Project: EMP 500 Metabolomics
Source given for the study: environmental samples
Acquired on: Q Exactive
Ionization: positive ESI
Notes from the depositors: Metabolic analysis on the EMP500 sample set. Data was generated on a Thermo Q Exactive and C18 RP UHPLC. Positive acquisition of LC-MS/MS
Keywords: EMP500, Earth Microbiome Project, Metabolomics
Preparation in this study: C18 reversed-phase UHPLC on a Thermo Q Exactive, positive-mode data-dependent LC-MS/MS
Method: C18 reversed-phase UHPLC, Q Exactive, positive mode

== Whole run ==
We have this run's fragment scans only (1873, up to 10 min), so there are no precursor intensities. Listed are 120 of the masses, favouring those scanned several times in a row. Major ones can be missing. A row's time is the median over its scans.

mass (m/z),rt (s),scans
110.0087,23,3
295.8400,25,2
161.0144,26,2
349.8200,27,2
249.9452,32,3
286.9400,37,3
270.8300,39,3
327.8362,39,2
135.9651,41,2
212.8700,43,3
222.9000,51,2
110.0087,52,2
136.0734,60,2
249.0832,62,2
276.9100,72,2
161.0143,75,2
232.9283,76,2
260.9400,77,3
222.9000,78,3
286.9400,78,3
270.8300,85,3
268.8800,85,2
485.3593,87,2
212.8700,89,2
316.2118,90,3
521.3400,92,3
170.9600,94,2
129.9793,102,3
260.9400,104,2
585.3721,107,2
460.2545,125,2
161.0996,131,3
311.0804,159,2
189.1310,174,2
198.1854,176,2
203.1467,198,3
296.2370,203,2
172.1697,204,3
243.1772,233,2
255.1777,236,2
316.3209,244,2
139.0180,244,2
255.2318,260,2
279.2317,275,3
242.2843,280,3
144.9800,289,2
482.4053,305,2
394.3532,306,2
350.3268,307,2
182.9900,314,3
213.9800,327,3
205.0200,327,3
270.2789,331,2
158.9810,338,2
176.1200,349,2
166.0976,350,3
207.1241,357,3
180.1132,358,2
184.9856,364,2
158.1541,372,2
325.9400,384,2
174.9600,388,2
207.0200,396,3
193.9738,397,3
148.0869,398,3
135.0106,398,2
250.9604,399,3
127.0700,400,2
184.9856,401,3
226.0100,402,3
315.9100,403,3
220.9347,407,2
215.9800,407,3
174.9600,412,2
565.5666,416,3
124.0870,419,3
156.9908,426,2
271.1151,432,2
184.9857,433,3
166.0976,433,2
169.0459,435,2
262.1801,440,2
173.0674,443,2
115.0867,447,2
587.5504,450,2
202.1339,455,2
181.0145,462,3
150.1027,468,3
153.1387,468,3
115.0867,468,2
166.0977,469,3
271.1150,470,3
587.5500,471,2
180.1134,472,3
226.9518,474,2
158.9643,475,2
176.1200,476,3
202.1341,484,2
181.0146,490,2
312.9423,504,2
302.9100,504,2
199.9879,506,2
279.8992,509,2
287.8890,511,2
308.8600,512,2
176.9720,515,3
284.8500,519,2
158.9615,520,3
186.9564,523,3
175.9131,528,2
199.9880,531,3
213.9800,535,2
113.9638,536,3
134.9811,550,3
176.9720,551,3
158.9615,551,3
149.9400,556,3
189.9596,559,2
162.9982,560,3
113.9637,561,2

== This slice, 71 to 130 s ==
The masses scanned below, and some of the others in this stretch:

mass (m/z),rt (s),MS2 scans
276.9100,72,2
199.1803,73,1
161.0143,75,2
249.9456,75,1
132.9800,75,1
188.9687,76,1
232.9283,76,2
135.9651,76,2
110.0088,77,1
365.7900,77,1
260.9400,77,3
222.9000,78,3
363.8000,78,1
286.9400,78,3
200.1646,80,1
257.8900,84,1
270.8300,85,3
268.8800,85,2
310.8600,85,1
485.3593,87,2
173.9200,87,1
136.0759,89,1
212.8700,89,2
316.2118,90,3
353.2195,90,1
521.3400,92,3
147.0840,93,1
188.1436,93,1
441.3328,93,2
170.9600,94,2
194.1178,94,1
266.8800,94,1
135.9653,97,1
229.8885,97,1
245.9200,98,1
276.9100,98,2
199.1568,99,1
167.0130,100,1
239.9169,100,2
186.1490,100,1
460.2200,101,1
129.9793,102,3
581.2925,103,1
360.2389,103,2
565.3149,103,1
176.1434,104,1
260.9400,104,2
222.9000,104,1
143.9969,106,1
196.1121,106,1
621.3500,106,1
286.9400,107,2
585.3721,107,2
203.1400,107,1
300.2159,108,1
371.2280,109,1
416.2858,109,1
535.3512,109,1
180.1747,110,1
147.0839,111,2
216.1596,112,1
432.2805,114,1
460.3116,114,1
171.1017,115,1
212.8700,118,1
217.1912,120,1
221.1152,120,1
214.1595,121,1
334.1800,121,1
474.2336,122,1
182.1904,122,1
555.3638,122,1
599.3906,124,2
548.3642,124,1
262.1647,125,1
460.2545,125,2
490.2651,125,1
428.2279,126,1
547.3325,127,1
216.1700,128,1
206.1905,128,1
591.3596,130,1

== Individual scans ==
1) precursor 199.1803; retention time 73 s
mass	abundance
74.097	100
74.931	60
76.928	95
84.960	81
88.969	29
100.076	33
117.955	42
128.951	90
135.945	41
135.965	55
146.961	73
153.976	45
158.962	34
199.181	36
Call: Tentative composition C11H23N2O+. Much of the strong signal is not assigned to this ion.

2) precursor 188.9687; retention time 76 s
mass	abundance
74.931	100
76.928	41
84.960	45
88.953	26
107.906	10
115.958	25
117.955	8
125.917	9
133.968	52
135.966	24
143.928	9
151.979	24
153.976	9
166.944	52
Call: Reads as inorganic or metal-containing ion.

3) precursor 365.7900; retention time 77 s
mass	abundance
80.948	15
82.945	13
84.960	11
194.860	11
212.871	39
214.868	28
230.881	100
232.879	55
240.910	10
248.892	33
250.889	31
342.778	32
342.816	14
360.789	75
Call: Reads as inorganic or metal-containing ion.

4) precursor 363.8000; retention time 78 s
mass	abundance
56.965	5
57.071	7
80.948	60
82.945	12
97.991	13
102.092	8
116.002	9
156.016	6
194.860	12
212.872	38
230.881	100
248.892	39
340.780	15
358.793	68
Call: Reads as inorganic or metal-containing ion.

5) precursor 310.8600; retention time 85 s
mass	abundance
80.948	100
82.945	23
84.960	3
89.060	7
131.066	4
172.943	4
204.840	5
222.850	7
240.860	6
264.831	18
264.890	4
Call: Reads as inorganic or metal-containing ion.

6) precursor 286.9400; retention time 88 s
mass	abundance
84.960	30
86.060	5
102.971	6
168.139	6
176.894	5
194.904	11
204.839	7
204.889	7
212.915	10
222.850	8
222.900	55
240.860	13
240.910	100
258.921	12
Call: Reads as inorganic or metal-containing ion.

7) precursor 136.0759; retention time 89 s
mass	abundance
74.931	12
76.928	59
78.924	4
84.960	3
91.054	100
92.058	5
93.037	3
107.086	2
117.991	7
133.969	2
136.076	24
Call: Composition C8H10NO+; not identified further. This scan alone may not settle the call.
Assigned peaks: 136.076: C8H10NO+ precursor | 91.054: C7H7+ loss of CH3NO

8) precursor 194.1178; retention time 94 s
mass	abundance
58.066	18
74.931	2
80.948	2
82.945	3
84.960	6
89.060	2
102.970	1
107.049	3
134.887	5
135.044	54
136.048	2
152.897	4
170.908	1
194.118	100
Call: [M]+ of C11H16NO2; best candidate, uncertain: (4-carboxyphenyl)methyl-trimethylazanium, C[N+](C)(C)Cc1ccc(C(=O)O)cc1.
Ranked candidates for C11H16NO2 [M]+: (4-carboxyphenyl)methyl-trimethylazanium, C[N+](C)(C)Cc1ccc(C(=O)O)cc1, p=50% | (3-carboxyphenyl)methyl-trimethylazanium, C[N+](C)(C)Cc1cccc(C(=O)O)c1, p=5% | none of these, p=45%
Assigned peaks: 194.118: C11H16NO2+ precursor | 135.044: C8H7O2+ loss of C3H9N | 107.049: C7H7O+ loss of C4H9NO | 58.066: C3H8N+

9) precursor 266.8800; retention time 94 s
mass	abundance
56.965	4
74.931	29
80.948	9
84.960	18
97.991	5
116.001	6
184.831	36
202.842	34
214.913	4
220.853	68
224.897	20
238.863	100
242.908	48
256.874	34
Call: Reads as inorganic or metal-containing ion.

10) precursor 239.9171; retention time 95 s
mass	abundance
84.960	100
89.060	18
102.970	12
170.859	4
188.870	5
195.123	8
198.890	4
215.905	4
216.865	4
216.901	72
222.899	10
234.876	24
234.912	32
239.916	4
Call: Reads as inorganic or metal-containing ion.

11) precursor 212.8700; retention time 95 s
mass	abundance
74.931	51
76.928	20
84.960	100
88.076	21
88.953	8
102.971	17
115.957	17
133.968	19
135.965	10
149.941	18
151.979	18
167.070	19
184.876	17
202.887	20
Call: Reads as inorganic or metal-containing ion.

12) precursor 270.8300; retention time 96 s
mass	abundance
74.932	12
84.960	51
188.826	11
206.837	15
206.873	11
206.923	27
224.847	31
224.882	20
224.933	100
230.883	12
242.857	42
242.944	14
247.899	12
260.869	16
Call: Reads as inorganic or metal-containing ion.

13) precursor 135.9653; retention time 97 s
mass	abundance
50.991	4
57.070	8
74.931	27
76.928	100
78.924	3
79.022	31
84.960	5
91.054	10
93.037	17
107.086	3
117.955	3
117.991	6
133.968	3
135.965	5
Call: Reads as inorganic or metal-containing ion.

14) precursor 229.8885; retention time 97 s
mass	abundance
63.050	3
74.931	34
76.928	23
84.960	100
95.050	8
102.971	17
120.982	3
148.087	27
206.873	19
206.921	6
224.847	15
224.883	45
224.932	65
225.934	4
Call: Reads as inorganic or metal-containing ion.

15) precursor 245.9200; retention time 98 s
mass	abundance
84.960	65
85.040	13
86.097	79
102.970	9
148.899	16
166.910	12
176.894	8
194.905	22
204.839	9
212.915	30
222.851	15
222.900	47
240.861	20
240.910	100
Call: Reads as inorganic or metal-containing ion.

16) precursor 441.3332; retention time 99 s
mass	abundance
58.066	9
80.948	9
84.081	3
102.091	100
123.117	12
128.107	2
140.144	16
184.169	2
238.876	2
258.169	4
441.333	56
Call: Ion C24H45N2O5+, likely [M+H]+ of C24H44N2O5; structure open.
Assigned peaks: 441.333: C24H45N2O5+ precursor | 140.144: C9H18N+ | 123.117: C9H15+ | 102.091: C5H12NO+ | 58.066: C3H8N+

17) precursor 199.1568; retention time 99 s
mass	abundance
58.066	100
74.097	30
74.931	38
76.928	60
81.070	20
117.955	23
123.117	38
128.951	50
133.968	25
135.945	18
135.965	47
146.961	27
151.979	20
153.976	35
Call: Tentative composition C9H19N4O+. This spectrum alone may not be enough to confirm it. Much of the strong signal is not assigned to this ion.

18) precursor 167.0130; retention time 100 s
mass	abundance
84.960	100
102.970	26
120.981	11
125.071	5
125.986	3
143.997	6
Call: Reads as calcium adduct ion (CaC5H7N2O2+).

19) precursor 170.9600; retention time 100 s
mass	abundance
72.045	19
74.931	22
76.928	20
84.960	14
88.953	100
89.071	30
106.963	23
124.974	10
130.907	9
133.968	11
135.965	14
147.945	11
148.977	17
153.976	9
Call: Reads as inorganic or metal-containing ion.

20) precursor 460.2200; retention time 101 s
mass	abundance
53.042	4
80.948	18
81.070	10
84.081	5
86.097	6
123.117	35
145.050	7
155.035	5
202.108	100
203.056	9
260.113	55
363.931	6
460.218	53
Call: Tentative composition C21H34NO10+.
Ranked candidates for C21H33NO10 [M+H]+: CC1(C)CC(OC(=O)CCC(=O)O)CC(C)(C)N1CCOC(=O)CCC(=O)OCC(=O)O (in silico), p=11% | none of these, p=89%
Assigned peaks: 460.218: C21H34NO10+ precursor | 260.113: C11H18NO6+ | 203.056: C8H11O6+ | 202.108: C9H16NO4+ | 145.050: C6H9O4+ | 123.117: C9H15+ | 86.097: C5H12N+ | 84.081: C5H10N+ | 81.070: C6H9+

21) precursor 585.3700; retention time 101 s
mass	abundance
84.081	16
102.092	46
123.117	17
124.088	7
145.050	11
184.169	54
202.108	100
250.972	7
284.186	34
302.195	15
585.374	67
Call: Fragments with one fitting formula: 123.117 C9H15+, 102.092 C5H12NO+, 84.081 C5H10N+. Often a marker: 84.081 (lysine or pipecolate immonium); isomers are possible. Candidate ion formulas, none certain: C27H58N2O7PS+ 0.33. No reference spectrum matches.

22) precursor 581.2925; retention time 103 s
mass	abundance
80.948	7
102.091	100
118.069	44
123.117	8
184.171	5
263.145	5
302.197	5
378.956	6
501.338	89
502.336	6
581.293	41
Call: Losses from the precursor: SO3 to 501.338. Fragments with one fitting formula: 123.117 C9H15+. No formula scored well. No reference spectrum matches.

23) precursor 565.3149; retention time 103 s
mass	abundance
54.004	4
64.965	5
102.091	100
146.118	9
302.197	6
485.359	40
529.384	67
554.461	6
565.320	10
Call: Losses from the precursor: SO3 to 485.359. Fragments with one fitting formula: 146.118 C7H16NO2+. No formula scored well. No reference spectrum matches.

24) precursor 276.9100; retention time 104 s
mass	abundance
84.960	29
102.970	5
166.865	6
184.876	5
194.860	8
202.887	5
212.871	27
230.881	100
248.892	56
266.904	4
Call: Reads as inorganic or metal-containing ion.

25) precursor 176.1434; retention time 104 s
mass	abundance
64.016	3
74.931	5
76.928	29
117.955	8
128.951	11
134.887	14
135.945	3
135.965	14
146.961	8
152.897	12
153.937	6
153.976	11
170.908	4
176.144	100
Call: Tentative composition C12H18N+. This ion alone may not settle the call.

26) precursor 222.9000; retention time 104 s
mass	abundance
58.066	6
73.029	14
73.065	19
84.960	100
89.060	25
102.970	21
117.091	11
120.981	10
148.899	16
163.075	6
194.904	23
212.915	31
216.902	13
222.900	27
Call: Reads as inorganic or metal-containing ion.

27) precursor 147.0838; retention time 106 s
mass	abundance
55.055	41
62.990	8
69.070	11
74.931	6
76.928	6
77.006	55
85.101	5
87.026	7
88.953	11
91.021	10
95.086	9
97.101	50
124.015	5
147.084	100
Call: Losses from the precursor: C4H8 to 91.021. Candidate ion formulas, none certain: C7H15OS+ 0.87. If right, neutral C7H14OS, [M+H]+. If C7H15OS+: assigned ions: 97.101 C7H13+, 95.086 C7H11+, 91.021 C3H7OS+, 87.026 C4H7S+, 85.101 C6H13+, 77.006 C2H5OS+, 69.070 C5H9+, 62.990 CH3OS+, 55.055 C4H7+. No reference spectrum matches.

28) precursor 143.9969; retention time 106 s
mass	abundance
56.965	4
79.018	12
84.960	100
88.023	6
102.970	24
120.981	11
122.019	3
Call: Reads as inorganic or metal-containing ion.

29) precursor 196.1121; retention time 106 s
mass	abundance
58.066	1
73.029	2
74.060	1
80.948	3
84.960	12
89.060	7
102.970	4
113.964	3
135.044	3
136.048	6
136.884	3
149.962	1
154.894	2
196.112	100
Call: Tentative composition C14H14N+. Possibly formed in the source.

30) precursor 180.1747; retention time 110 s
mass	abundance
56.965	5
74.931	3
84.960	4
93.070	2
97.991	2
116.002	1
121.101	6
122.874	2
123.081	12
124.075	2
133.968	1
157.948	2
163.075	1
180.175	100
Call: Composition C12H22N+; not identified further.

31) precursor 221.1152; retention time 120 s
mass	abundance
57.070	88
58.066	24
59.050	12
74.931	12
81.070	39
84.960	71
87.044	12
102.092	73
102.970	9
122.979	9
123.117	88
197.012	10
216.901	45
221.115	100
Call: Fragments with one fitting formula: 123.117 C9H15+, 87.044 C4H7O2+, 81.070 C6H9+, 59.050 C3H7O+, 58.066 C3H8N+, 57.070 C4H9+. No formula scored well. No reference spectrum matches.

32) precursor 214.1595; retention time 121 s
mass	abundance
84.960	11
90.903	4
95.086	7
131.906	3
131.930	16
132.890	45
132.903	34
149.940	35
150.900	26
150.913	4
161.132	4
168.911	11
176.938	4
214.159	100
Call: Fragments with one fitting formula: 161.132 C12H17+, 95.086 C7H11+. No formula scored well. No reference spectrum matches.

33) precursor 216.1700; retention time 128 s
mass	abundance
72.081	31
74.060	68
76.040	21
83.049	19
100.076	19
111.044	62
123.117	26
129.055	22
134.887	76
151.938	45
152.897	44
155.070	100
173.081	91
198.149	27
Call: Fragments with one fitting formula: 76.040 C2H6NO2+, 74.060 C3H8NO+, 72.081 C4H10N+. No formula scored well. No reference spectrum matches.

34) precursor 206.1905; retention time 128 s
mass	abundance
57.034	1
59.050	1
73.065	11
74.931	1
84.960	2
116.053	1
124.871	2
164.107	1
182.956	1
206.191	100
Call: No formula scored well. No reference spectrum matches.

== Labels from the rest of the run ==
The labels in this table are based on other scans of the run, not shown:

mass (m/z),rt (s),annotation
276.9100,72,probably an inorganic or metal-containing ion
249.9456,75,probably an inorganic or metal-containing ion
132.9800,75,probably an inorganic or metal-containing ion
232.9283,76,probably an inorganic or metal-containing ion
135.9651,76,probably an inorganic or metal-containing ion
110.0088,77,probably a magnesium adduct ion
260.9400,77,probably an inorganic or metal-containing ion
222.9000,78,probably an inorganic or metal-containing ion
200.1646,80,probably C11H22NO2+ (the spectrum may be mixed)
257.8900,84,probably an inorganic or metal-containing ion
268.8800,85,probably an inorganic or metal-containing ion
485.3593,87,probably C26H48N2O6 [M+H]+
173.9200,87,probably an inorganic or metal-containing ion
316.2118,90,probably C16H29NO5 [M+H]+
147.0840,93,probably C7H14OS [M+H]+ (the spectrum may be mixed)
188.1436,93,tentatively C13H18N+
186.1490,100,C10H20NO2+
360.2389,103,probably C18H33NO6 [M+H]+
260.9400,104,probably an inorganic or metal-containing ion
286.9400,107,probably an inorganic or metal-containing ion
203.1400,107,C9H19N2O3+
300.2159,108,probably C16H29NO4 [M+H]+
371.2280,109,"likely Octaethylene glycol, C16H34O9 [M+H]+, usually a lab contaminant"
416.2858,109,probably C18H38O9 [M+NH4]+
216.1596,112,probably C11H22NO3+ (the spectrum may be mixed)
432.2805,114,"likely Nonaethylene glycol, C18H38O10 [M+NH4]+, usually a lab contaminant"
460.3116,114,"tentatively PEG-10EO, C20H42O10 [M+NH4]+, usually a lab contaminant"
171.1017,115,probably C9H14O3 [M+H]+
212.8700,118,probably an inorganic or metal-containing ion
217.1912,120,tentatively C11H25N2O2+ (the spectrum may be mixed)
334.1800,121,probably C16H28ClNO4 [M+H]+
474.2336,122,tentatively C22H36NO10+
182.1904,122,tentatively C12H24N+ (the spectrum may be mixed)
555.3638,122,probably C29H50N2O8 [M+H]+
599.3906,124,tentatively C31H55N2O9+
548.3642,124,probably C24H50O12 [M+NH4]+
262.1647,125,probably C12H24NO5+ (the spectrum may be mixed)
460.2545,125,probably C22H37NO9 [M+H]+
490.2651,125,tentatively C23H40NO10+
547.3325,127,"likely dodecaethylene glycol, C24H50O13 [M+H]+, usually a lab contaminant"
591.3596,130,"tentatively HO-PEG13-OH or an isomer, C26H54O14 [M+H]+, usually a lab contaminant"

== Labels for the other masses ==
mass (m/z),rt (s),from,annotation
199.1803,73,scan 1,tentatively C11H23N2O+ (the spectrum may be mixed)
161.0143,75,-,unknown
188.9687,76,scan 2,probably an inorganic or metal-containing ion
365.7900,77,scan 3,probably an inorganic or metal-containing ion
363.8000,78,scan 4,probably an inorganic or metal-containing ion
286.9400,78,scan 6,probably an inorganic or metal-containing ion
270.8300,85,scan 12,probably an inorganic or metal-containing ion
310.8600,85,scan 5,probably an inorganic or metal-containing ion
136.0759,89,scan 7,probably C8H10NO+
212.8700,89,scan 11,probably an inorganic or metal-containing ion
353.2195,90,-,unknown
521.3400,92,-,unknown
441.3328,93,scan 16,probably C24H44N2O5 [M+H]+
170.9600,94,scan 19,probably an inorganic or metal-containing ion
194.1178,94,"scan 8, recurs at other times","tentatively (4-carboxyphenyl)methyl-trimethylazanium, C11H16NO2 [M]+, usually a lab contaminant (perhaps background, or a peak's tail)"
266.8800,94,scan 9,probably an inorganic or metal-containing ion
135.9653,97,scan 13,probably an inorganic or metal-containing ion
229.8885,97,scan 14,probably an inorganic or metal-containing ion
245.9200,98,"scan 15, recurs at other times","probably an inorganic or metal-containing ion (perhaps background, or a peak's tail)"
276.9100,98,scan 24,probably an inorganic or metal-containing ion
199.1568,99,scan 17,tentatively C9H19N4O+ (the spectrum may be mixed)
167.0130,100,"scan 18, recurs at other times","probably a calcium adduct ion (perhaps background, or a peak's tail)"
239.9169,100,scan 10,probably an inorganic or metal-containing ion
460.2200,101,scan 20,tentatively C21H34NO10+
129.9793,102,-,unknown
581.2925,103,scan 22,unknown
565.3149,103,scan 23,unknown
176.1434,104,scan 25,tentatively C12H18N+
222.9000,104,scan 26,probably an inorganic or metal-containing ion
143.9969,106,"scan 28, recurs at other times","probably an inorganic or metal-containing ion (perhaps background, or a peak's tail)"
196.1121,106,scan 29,tentatively C14H14N+
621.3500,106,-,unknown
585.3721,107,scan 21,unknown
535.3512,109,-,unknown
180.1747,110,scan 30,probably C12H22N+
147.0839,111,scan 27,unknown
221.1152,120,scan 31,unknown
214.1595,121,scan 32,unknown
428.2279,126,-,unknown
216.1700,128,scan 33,unknown
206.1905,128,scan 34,unknown